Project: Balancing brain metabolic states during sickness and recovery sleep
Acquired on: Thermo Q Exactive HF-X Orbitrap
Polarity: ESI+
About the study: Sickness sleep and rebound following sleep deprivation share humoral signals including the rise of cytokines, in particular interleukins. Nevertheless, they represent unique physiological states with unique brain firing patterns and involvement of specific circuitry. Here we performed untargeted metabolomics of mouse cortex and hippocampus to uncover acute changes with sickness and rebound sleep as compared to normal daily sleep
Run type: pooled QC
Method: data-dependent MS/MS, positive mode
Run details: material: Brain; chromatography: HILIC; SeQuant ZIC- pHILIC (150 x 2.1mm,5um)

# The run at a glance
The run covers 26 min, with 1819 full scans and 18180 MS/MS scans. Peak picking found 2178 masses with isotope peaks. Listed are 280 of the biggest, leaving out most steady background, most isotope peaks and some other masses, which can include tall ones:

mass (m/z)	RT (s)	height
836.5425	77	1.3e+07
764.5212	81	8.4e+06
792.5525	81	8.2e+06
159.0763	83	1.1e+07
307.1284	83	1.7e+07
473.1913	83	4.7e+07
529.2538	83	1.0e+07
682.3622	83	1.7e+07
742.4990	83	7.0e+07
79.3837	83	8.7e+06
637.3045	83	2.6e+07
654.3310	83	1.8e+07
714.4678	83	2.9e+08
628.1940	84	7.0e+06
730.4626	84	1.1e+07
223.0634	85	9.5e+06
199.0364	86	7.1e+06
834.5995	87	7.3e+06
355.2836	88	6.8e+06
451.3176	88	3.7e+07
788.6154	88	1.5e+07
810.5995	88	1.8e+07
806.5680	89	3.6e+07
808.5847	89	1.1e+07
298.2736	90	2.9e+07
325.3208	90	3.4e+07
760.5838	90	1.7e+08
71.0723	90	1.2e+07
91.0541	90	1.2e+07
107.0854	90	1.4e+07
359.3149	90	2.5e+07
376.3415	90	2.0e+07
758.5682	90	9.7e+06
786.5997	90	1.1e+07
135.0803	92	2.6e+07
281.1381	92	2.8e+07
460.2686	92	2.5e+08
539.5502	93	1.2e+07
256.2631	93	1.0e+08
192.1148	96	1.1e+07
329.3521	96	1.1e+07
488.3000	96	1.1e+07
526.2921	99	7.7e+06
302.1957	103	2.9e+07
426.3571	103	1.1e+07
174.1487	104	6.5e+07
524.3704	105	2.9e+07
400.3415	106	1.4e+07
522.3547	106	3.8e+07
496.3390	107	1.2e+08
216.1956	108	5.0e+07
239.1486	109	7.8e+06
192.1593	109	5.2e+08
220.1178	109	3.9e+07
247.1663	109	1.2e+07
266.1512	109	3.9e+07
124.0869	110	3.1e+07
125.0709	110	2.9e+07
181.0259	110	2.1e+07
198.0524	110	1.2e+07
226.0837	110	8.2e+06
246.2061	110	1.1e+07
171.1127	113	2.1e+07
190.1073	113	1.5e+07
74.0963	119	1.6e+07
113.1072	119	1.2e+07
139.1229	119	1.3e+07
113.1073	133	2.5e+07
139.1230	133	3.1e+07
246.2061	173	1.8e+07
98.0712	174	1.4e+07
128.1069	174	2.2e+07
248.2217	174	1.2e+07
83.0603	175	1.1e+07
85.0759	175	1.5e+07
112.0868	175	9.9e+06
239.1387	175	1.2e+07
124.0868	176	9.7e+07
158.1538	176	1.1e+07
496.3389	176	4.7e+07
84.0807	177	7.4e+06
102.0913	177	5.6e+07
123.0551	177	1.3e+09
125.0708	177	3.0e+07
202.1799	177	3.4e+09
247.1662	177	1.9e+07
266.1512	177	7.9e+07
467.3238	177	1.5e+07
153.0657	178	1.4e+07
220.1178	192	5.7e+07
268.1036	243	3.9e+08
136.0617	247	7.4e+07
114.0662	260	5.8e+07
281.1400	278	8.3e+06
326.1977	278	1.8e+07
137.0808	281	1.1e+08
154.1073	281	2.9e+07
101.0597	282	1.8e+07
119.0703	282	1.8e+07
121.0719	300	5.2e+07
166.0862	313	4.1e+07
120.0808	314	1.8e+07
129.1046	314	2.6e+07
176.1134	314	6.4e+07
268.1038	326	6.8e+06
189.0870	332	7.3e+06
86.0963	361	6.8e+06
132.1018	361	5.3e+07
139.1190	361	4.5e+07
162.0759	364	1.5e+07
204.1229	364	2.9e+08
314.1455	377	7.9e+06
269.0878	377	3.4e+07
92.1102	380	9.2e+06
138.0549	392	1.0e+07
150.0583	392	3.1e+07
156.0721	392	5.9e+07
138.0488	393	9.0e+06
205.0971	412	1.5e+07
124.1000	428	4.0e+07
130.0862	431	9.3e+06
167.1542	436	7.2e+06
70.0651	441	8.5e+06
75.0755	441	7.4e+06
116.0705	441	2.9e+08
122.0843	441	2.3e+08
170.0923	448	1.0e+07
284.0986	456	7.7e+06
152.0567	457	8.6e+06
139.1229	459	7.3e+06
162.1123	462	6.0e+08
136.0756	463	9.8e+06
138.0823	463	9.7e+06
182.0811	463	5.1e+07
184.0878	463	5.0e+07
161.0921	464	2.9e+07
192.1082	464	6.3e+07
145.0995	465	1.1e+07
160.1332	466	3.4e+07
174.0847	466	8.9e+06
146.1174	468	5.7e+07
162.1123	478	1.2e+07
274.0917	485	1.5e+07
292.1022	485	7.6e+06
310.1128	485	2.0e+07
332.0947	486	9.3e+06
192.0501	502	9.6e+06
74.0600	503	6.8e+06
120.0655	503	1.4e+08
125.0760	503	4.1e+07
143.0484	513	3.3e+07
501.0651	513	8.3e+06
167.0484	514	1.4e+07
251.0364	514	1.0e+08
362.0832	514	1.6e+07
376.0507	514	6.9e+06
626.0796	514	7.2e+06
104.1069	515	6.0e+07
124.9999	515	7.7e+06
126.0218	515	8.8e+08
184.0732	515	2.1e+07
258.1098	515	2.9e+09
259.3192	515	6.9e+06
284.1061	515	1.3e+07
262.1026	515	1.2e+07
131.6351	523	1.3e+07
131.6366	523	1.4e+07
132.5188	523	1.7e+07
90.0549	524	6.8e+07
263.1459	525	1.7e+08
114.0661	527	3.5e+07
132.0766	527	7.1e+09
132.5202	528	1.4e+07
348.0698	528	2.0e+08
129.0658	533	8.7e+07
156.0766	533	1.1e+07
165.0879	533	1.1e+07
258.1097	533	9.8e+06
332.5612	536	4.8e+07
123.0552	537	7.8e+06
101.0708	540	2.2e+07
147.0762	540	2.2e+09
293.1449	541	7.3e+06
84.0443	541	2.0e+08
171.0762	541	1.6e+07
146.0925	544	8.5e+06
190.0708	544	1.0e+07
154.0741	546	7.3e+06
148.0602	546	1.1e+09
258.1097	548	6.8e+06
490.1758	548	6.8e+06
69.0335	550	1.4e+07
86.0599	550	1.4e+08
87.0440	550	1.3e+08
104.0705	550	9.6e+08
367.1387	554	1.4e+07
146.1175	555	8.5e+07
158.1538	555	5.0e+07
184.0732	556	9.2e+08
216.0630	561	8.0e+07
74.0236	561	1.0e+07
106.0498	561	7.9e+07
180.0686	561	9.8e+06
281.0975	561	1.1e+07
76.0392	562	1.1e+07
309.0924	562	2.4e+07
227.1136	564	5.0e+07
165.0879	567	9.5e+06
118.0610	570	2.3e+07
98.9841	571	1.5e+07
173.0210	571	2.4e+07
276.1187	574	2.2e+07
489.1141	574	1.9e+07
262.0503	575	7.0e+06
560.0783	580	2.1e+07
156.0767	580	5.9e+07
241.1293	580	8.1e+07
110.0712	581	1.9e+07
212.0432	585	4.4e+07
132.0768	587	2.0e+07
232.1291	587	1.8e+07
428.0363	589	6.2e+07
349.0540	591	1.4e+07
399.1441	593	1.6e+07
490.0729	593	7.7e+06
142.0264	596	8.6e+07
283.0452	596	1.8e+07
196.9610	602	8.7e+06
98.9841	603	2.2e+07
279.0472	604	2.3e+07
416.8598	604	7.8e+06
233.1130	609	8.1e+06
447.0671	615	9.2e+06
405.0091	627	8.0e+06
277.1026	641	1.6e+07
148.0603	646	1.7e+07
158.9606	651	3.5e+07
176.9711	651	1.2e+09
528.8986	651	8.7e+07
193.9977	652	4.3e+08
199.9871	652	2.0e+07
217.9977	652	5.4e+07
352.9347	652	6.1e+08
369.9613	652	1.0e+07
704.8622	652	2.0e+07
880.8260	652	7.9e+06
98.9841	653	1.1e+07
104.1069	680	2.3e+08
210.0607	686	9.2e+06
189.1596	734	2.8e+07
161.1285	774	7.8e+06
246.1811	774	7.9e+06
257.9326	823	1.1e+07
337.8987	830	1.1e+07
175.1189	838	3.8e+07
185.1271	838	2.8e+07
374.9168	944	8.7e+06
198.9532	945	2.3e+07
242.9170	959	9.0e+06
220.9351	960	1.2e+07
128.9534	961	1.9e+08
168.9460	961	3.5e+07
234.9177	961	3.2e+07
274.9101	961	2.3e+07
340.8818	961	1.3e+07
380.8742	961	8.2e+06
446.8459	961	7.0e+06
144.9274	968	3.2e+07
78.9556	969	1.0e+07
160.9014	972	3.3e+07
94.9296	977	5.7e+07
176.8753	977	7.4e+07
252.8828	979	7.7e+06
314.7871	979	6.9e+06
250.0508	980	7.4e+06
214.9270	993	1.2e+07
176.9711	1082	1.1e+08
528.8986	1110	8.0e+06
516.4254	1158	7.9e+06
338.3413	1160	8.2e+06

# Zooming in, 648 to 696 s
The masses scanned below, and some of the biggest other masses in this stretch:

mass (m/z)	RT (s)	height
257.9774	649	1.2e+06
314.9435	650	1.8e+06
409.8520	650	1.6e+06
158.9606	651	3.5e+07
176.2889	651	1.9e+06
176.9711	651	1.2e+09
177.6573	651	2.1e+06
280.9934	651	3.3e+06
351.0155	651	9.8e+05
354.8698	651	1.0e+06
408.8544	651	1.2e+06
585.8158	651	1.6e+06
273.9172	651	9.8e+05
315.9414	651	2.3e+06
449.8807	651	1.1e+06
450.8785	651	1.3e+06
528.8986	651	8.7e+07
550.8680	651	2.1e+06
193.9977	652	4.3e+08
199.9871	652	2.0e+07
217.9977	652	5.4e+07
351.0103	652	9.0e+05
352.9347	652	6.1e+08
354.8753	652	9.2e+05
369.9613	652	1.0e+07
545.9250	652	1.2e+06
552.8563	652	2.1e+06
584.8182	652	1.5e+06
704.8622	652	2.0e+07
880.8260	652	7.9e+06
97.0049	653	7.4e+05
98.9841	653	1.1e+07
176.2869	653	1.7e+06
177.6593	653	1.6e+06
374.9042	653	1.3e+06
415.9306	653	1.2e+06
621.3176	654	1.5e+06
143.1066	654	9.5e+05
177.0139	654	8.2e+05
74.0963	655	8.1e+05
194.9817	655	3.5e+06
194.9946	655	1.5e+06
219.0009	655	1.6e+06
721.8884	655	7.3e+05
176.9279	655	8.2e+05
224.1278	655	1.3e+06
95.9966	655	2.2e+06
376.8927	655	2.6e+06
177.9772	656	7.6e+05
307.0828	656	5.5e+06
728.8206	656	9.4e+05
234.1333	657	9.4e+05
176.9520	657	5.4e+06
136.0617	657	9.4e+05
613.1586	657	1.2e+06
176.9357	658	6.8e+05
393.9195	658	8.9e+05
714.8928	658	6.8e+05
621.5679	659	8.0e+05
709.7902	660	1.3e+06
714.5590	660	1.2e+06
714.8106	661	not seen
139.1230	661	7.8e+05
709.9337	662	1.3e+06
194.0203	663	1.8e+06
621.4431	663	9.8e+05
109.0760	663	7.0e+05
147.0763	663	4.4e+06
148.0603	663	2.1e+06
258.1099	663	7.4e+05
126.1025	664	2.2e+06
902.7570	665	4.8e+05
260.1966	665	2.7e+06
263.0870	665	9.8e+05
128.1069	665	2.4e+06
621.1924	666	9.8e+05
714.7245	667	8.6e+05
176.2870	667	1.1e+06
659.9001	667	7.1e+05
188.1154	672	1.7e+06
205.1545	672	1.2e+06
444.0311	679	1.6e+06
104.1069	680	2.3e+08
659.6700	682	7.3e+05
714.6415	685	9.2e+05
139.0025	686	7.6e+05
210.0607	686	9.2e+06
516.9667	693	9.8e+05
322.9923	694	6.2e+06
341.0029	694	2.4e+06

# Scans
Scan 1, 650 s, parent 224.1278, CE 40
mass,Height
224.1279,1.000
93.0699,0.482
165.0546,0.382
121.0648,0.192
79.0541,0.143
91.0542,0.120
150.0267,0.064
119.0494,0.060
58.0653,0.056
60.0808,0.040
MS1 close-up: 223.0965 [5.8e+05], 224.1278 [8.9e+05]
Ion formula C12H18NO3+; adduct and structure open. Estimated probability 1.00.
Peak formulas, by exact mass:
- m/z 224.1279 precursor
- m/z 165.0546 C9H9O3+
- m/z 121.0648 C8H9O+
- m/z 119.0494 C8H7O+
- m/z 93.0699 C7H9+
- m/z 91.0542 C7H7+
- m/z 79.0541 C6H7+
- m/z 60.0808 C3H10N+
- m/z 58.0653 C3H8N+
Structure candidates for C12H18NO3 [M]+, most likely first:
- tyrosine betaine, C[N+](C)(C)C(Cc1ccc(O)cc1)C(=O)O 10%
- C[N+](C)(C)CC(OC(=O)O)c1ccccc1 (in silico) 5%
- other 85%

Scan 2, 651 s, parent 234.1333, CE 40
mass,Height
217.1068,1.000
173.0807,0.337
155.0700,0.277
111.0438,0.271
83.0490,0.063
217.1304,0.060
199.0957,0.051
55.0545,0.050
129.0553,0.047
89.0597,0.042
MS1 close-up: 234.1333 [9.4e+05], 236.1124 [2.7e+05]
Ion formula C10H20NO5+; adduct and structure open. Estimated probability 1.00.
Peak formulas, by exact mass:
- m/z 217.1068 C10H17O5+
- m/z 199.0957 C10H15O4+
- m/z 173.0807 C8H13O4+
- m/z 155.0700 C8H11O3+
- m/z 129.0553 C6H9O3+
- m/z 111.0438 C6H7O2+
- m/z 89.0597 C4H9O2+
- m/z 83.0490 C5H7O+
- m/z 55.0545 C4H7+

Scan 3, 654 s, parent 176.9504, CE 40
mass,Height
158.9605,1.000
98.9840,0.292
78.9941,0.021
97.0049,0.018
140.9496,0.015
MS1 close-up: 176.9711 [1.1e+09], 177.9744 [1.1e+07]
Likely inorganic or metal-containing ion. Estimated probability 0.80. The spectrum may be mixed.

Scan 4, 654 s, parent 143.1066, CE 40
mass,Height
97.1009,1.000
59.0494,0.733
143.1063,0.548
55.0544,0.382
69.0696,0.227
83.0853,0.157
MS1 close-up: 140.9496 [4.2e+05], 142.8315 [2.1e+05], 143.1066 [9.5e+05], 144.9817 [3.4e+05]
Likely formula C8H14O2 ([M+H]+, ion C8H15O2+). Estimated probability 0.70.
Peak formulas, by exact mass:
- m/z 143.1063 precursor
- m/z 97.1009 C7H13+
- m/z 83.0853 C6H11+
- m/z 69.0696 C5H9+
- m/z 59.0494 C3H7O+
- m/z 55.0544 C4H7+

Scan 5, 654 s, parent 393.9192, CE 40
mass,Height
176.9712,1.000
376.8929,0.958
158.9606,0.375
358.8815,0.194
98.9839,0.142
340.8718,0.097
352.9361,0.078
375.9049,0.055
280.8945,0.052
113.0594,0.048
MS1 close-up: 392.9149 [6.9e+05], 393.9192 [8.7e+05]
Likely inorganic or metal-containing ion. Estimated probability 0.80.

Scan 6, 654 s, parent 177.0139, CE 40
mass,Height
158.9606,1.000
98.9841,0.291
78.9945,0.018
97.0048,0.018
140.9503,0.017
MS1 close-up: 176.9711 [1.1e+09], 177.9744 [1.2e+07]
Likely inorganic or metal-containing ion. Estimated probability 0.80. The spectrum may be mixed.

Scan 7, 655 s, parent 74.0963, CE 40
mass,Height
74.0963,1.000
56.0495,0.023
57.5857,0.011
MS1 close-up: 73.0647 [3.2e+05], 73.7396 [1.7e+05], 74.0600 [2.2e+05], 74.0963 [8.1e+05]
Ion formula C4H12N+; adduct and structure open. A better scan would help confirm this.

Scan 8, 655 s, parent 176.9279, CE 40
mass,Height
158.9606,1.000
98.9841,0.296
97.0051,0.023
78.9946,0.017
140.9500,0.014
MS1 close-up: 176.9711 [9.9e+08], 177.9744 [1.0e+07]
Likely inorganic or metal-containing ion. Estimated probability 0.80. The spectrum may be mixed.

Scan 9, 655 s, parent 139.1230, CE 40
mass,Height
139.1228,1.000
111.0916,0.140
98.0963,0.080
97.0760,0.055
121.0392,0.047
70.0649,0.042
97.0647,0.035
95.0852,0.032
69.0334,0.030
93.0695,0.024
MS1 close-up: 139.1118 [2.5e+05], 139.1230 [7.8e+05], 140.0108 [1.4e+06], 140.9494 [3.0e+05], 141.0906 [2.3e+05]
Ion formula C8H15N2+; adduct and structure open. Estimated probability 1.00.
Peak formulas, by exact mass:
- m/z 139.1228 precursor
- m/z 111.0916 C6H11N2+
- m/z 98.0963 C6H12N+
- m/z 97.0760 C5H9N2+
- m/z 95.0852 C7H11+
- m/z 93.0695 C7H9+
- m/z 70.0649 C4H8N+

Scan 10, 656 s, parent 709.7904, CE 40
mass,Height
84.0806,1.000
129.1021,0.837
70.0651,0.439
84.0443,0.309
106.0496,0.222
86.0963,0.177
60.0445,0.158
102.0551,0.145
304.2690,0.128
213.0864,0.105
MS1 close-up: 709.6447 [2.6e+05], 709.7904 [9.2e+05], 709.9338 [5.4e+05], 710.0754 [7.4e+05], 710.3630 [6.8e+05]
Fragments with one fitting formula: 129.1021 C6H13N2O+, 106.0496 C3H8NO3+, 102.0551 C4H8NO2+, 86.0963 C5H12N+, 84.0806 C5H10N+, 84.0443 C4H6NO+, 70.0651 C4H8N+, 60.0445 C2H6NO+. Often a marker: 86.0963 (leucine or isoleucine immonium), 84.0806 (lysine or pipecolate immonium), 84.0443 (glutamate or glutamine fragment); isomers are possible. Formula: undetermined. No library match. The spectrum may be mixed.

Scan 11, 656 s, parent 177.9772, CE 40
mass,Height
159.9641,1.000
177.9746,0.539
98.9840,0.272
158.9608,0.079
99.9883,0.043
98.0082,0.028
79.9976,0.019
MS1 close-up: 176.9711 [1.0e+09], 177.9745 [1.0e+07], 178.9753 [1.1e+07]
Likely inorganic or metal-containing ion. Estimated probability 0.65.

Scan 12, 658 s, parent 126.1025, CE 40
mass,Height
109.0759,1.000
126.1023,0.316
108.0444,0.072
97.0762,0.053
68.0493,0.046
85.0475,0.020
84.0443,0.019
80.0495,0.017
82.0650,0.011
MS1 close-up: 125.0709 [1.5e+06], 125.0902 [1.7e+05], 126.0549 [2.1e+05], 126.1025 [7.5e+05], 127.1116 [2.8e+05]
Ion formula C6H12N3+; adduct and structure open. Estimated probability 1.00. Class: Organonitrogen compounds.
Peak formulas, by exact mass:
- m/z 126.1023 precursor
- m/z 109.0759 C6H9N2+
- m/z 97.0762 C5H9N2+
- m/z 68.0493 C4H6N+

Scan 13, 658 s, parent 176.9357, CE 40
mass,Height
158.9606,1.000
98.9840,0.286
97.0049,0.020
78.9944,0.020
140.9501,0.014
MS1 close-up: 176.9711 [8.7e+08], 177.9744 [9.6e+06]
Likely inorganic or metal-containing ion. Estimated probability 0.65. The spectrum may be mixed.

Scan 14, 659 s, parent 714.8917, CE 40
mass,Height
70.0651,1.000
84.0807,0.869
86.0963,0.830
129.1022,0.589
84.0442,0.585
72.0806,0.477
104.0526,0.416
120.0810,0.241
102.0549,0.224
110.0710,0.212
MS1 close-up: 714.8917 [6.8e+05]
Fragments with one fitting formula: 129.1022 C6H13N2O+, 120.0810 C8H10N+, 110.0710 C5H8N3+, 102.0549 C4H8NO2+, 86.0963 C5H12N+, 84.0807 C5H10N+, 84.0442 C4H6NO+, 72.0806 C4H10N+, 70.0651 C4H8N+. Often a marker: 120.0810 (phenylalanine immonium), 110.0710 (histidine immonium), 86.0963 (leucine or isoleucine immonium); isomers are possible. Formula: undetermined. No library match.

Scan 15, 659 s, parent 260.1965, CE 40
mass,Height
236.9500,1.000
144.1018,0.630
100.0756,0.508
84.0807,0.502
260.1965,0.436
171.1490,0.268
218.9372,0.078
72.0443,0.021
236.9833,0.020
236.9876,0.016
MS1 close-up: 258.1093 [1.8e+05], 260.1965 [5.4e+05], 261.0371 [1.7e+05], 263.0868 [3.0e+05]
Fragments with one fitting formula: 171.1490 C9H19N2O+, 144.1018 C7H14NO2+, 100.0756 C5H10NO+, 84.0807 C5H10N+. Often a marker: 84.0807 (lysine or pipecolate immonium); isomers are possible. Formula: undetermined. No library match.

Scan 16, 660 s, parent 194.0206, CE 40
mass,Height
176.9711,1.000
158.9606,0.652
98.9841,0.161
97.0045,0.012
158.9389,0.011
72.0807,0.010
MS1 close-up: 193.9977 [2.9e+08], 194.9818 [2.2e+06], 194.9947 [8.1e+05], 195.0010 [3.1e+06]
Likely inorganic or metal-containing ion. Estimated probability 0.80. The spectrum may be mixed.

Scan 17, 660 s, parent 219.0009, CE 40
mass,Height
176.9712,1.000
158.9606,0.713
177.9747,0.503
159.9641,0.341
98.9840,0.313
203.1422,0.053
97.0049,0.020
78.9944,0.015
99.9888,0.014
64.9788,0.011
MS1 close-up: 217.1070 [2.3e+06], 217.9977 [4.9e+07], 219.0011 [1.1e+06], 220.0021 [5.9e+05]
Likely inorganic or metal-containing ion. Estimated probability 0.80.

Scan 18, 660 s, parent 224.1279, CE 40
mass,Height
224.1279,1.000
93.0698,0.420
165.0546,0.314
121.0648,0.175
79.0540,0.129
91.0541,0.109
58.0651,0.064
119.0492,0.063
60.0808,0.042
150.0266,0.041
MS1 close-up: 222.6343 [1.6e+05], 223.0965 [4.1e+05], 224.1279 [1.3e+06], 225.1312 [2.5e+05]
Ion formula C12H18NO3+; adduct and structure open. Estimated probability 1.00.
Peak formulas, by exact mass:
- m/z 224.1279 precursor
- m/z 165.0546 C9H9O3+
- m/z 121.0648 C8H9O+
- m/z 119.0492 C8H7O+
- m/z 93.0698 C7H9+
- m/z 91.0541 C7H7+
- m/z 79.0540 C6H7+
- m/z 60.0808 C3H10N+
- m/z 58.0651 C3H8N+
Structure candidates for C12H18NO3 [M]+, most likely first:
- tyrosine betaine, C[N+](C)(C)C(Cc1ccc(O)cc1)C(=O)O 10%
- C[N+](C)(C)CC(OC(=O)O)c1ccccc1 (in silico) 5%
- other 85%

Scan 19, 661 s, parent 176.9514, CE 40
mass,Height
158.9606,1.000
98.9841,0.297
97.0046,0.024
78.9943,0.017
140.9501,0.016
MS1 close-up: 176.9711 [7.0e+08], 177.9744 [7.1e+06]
Likely inorganic or metal-containing ion. Estimated probability 0.80. The spectrum may be mixed.

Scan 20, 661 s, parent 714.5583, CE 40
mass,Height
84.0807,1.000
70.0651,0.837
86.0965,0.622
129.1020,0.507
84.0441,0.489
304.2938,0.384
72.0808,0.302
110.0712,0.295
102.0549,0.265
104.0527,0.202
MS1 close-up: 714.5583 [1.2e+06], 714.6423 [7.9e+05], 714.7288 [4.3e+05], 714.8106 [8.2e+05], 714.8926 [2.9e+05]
Fragments with one fitting formula: 129.1020 C6H13N2O+, 110.0712 C5H8N3+, 102.0549 C4H8NO2+, 86.0965 C5H12N+, 84.0807 C5H10N+, 84.0441 C4H6NO+, 72.0808 C4H10N+, 70.0651 C4H8N+. Often a marker: 110.0712 (histidine immonium), 86.0965 (leucine or isoleucine immonium), 84.0807 (lysine or pipecolate immonium); isomers are possible. Formula: undetermined. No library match. The spectrum may be mixed.

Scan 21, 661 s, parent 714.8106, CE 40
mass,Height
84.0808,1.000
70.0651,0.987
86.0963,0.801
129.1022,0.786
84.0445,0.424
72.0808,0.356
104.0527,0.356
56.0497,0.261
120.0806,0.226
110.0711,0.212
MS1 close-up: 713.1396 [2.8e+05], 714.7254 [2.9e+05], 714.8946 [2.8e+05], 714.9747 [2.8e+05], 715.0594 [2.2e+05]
Fragments with one fitting formula: 129.1022 C6H13N2O+, 120.0806 C8H10N+, 110.0711 C5H8N3+, 86.0963 C5H12N+, 84.0808 C5H10N+, 84.0445 C4H6NO+, 72.0808 C4H10N+, 70.0651 C4H8N+, 56.0497 C3H6N+. Often a marker: 120.0806 (phenylalanine immonium), 110.0711 (histidine immonium), 86.0963 (leucine or isoleucine immonium); isomers are possible. Formula: undetermined. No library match.

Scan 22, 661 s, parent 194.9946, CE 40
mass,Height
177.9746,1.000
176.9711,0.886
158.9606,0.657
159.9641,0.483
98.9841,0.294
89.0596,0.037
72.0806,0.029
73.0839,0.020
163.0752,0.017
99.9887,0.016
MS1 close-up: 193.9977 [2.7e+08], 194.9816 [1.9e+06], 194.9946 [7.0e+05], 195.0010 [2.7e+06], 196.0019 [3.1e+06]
Likely inorganic or metal-containing ion. Estimated probability 0.80. The spectrum may be mixed.

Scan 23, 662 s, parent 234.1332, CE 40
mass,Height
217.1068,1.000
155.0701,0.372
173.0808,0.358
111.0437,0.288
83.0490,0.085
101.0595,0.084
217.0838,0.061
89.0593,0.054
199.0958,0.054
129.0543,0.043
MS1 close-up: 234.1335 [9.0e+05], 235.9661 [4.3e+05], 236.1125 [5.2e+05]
Ion formula C10H20NO5+; adduct and structure open. Estimated probability 1.00.
Peak formulas, by exact mass:
- m/z 217.1068 C10H17O5+
- m/z 199.0958 C10H15O4+
- m/z 173.0808 C8H13O4+
- m/z 155.0701 C8H11O3+
- m/z 129.0543 C6H9O3+
- m/z 111.0437 C6H7O2+
- m/z 101.0595 C5H9O2+
- m/z 89.0593 C4H9O2+
- m/z 83.0490 C5H7O+

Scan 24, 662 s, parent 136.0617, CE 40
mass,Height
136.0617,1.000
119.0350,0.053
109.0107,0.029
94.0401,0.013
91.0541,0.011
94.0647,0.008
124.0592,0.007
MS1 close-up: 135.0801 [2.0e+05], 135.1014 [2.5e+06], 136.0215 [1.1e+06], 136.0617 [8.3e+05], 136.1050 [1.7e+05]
Ion formula C5H6N5+; adduct and structure open. Estimated probability 1.00. Class: Imidazopyrimidines.
Peak formulas, by exact mass:
- m/z 136.0617 precursor
- m/z 119.0350 C5H3N4+
- m/z 94.0401 C4H4N3+

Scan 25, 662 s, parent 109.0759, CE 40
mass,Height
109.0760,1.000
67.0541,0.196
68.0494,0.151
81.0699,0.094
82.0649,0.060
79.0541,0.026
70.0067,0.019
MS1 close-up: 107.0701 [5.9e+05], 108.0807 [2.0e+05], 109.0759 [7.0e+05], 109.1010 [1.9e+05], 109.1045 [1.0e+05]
Appears at about the same time as scan 12, which has this ion among its fragments, so it may be a piece formed before the scan. Without that clue: Ion formula C6H9N2+; adduct and structure open. Estimated probability 1.00. Class: Diazines.
Peak formulas, by exact mass:
- m/z 109.0760 precursor
- m/z 82.0649 C5H8N+
- m/z 68.0494 C4H6N+
- m/z 67.0541 C5H7+

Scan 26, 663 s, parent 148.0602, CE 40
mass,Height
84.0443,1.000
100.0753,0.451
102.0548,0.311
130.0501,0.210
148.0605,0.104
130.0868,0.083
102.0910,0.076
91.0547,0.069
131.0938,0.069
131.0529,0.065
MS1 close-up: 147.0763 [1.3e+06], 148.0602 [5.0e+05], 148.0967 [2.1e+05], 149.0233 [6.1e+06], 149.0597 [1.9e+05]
Ion formula C5H10NO4+; adduct and structure open. Estimated probability 1.00. Class: Carboxylic acids and derivatives. May be an in-source fragment.
Peak formulas, by exact mass:
- m/z 148.0605 precursor
- m/z 130.0501 C5H8NO3+
- m/z 102.0548 C4H8NO2+
- m/z 84.0443 C4H6NO+

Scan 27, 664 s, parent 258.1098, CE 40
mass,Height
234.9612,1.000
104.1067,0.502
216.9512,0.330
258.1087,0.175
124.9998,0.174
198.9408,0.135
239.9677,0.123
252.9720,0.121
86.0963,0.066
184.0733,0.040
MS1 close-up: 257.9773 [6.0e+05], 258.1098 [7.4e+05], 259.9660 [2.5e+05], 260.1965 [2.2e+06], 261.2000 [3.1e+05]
Ion formula C8H21NO6P+; adduct and structure open. Some main peaks are unassigned, so the spectrum may be mixed.

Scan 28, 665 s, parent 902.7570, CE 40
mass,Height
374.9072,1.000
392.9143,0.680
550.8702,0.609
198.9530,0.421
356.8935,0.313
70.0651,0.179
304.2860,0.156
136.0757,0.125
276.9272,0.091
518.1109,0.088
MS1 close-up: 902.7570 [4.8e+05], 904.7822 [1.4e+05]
Fragments with one fitting formula: 136.0757 C8H10NO+, 70.0651 C4H8N+. Often a marker: 70.0651 (proline immonium); isomers are possible. Formula: undetermined. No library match.

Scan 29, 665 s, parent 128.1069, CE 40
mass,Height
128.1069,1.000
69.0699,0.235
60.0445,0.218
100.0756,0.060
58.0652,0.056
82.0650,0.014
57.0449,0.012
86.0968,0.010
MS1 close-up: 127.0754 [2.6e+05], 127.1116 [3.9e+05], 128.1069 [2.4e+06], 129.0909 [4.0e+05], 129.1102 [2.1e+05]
Ion formula C7H14NO+; adduct and structure open. Estimated probability 1.00.
Peak formulas, by exact mass:
- m/z 128.1069 precursor
- m/z 100.0756 C5H10NO+
- m/z 86.0968 C5H12N+
- m/z 82.0650 C5H8N+
- m/z 69.0699 C5H9+
- m/z 60.0445 C2H6NO+
- m/z 58.0652 C3H8N+

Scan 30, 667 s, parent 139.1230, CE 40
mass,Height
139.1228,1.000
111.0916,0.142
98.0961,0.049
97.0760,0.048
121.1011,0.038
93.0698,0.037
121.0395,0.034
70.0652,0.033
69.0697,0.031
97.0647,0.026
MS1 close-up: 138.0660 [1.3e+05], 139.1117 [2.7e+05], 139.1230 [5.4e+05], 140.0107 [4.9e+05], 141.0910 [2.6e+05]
Ion formula C8H15N2+; adduct and structure open. Estimated probability 1.00.
Peak formulas, by exact mass:
- m/z 139.1228 precursor
- m/z 111.0916 C6H11N2+
- m/z 98.0961 C6H12N+
- m/z 97.0760 C5H9N2+
- m/z 93.0698 C7H9+
- m/z 70.0652 C4H8N+
- m/z 69.0697 C5H9+

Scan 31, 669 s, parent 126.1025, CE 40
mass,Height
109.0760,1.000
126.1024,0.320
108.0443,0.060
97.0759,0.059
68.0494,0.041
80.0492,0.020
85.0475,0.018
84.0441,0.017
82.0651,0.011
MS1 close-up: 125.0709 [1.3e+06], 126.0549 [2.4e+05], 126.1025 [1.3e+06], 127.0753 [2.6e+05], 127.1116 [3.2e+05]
Ion formula C6H12N3+; adduct and structure open. Estimated probability 1.00. Class: Organonitrogen compounds.
Peak formulas, by exact mass:
- m/z 126.1024 precursor
- m/z 109.0760 C6H9N2+
- m/z 97.0759 C5H9N2+
- m/z 68.0494 C4H6N+

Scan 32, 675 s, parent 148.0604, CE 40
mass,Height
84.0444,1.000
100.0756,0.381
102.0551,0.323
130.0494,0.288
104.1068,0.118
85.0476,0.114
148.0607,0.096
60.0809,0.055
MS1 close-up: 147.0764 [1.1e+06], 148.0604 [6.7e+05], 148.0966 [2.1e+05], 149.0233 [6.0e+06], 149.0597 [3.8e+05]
[M+H]+ of C5H9NO4: glutamic acid, NC(CCC(=O)O)C(=O)O. Estimated probability 0.91. Class: Carboxylic acids and derivatives.
Peak formulas, by exact mass:
- m/z 148.0607 precursor
- m/z 130.0494 C5H8NO3+
- m/z 102.0551 C4H8NO2+
- m/z 84.0444 C4H6NO+
- m/z 60.0809 C3H10N+
Structure candidates for C5H9NO4 [M+H]+, most likely first:
- glutamic acid, NC(CCC(=O)O)C(=O)O 91%
- other 9%

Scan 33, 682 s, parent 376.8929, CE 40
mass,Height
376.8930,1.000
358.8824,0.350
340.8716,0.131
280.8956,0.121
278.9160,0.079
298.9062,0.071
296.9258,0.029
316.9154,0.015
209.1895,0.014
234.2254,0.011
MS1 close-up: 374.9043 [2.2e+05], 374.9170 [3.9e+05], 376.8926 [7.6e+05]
Likely inorganic or metal-containing ion. Estimated probability 0.80.

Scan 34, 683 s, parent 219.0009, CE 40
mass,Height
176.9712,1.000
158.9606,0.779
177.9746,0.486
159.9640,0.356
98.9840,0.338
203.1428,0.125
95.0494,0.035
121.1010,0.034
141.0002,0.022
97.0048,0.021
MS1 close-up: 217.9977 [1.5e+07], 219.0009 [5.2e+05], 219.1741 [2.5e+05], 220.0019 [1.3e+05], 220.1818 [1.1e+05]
Likely inorganic or metal-containing ion. Estimated probability 0.80.

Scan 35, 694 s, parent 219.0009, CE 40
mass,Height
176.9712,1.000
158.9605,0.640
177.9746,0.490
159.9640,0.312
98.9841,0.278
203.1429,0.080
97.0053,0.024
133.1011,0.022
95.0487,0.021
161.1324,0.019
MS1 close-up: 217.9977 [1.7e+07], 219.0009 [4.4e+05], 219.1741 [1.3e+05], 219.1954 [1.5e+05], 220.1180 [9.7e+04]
Likely inorganic or metal-containing ion. Estimated probability 0.80.

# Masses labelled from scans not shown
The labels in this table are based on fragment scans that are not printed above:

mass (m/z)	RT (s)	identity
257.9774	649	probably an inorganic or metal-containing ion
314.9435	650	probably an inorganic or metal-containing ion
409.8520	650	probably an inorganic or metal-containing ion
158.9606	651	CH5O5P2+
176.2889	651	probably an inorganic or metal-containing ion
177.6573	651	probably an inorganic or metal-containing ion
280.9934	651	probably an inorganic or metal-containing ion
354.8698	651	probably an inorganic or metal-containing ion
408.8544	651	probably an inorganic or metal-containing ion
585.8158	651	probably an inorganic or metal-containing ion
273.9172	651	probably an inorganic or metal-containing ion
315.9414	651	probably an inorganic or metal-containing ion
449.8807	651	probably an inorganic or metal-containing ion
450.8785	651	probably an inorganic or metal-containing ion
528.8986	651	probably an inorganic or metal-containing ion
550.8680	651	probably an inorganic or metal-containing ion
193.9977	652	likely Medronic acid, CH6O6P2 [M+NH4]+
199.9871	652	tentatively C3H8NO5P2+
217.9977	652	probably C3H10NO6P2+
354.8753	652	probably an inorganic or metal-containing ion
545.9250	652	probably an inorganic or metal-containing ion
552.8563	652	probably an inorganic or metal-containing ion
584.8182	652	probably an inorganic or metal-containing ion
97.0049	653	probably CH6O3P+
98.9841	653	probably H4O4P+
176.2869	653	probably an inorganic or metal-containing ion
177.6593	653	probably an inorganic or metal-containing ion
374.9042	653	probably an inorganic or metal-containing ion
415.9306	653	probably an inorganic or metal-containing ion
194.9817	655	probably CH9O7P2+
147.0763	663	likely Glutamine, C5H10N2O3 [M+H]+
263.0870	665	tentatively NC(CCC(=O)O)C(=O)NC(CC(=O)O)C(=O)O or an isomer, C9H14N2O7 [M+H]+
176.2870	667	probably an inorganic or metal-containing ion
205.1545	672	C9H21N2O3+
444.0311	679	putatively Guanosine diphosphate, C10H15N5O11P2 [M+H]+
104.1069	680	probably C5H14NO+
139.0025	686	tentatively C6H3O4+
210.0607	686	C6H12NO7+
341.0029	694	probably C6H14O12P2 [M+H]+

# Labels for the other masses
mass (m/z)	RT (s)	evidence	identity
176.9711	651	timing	probably [M+H]+ of the molecule that gives 193.9977 (likely Medronic acid)
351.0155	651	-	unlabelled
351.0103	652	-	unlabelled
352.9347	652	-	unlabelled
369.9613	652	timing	probably [2M+NH4]+ of the molecule that gives 193.9977 (likely Medronic acid)
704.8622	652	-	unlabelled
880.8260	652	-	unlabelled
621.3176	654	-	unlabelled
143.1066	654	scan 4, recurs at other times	probably C8H14O2 [M+H]+ (perhaps background, or a peak's tail)
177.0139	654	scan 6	probably an inorganic or metal-containing ion
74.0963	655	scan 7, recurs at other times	probably C4H12N+ (perhaps background, or a peak's tail)
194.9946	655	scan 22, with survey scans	probably an isotope peak of 193.9977
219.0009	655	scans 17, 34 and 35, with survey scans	probably an isotope peak of 217.9977
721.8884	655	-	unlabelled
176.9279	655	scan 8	probably an inorganic or metal-containing ion
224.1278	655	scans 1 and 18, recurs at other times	C12H18NO3+ (perhaps background, or a peak's tail)
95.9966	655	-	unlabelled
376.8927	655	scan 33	probably an inorganic or metal-containing ion
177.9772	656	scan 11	probably an inorganic or metal-containing ion
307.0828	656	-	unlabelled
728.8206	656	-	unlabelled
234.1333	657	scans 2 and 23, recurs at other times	C10H20NO5+ (perhaps background, or a peak's tail)
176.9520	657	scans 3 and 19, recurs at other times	probably an inorganic or metal-containing ion (perhaps background, or a peak's tail)
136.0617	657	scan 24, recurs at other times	C5H6N5+ (perhaps background, or a peak's tail)
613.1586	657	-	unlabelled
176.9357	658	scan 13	probably an inorganic or metal-containing ion
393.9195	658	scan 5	probably an inorganic or metal-containing ion
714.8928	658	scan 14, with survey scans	probably an isotope peak of 714.5590
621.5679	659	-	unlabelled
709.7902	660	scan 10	unlabelled
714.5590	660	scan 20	unlabelled
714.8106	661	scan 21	unlabelled
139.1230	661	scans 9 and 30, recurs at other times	C8H15N2+ (perhaps background, or a peak's tail)
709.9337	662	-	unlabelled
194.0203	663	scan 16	probably an inorganic or metal-containing ion
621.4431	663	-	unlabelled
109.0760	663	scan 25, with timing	C6H9N2+, probably an in-source fragment of the molecule that gives 126.1025 (C6H12N3+)
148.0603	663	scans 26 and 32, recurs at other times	glutamic acid, C5H9NO4 [M+H]+ (perhaps background, or a peak's tail)
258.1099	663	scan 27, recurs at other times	probably C8H21NO6P+ (the spectrum may be mixed) (perhaps background, or a peak's tail)
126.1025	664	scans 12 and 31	C6H12N3+
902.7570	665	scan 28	unlabelled
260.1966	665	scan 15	unlabelled
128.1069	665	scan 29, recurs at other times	C7H14NO+ (perhaps background, or a peak's tail)
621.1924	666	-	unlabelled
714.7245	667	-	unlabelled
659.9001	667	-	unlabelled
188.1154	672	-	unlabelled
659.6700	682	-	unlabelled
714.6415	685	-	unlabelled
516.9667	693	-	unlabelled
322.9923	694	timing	probably [M+H-H2O]+ of the molecule that gives 341.0029 (C6H14O12P2)

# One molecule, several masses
- At 652 s, 3 masses probably come from one molecule, likely Medronic acid (CH6O6P2): 193.9977 [M+NH4]+, 176.9711 [M+H]+ and 369.9613 [2M+NH4]+.
- At 694 s, 2 masses probably come from one molecule, C6H14O12P2: 341.0029 [M+H]+ and 322.9923 [M+H-H2O]+.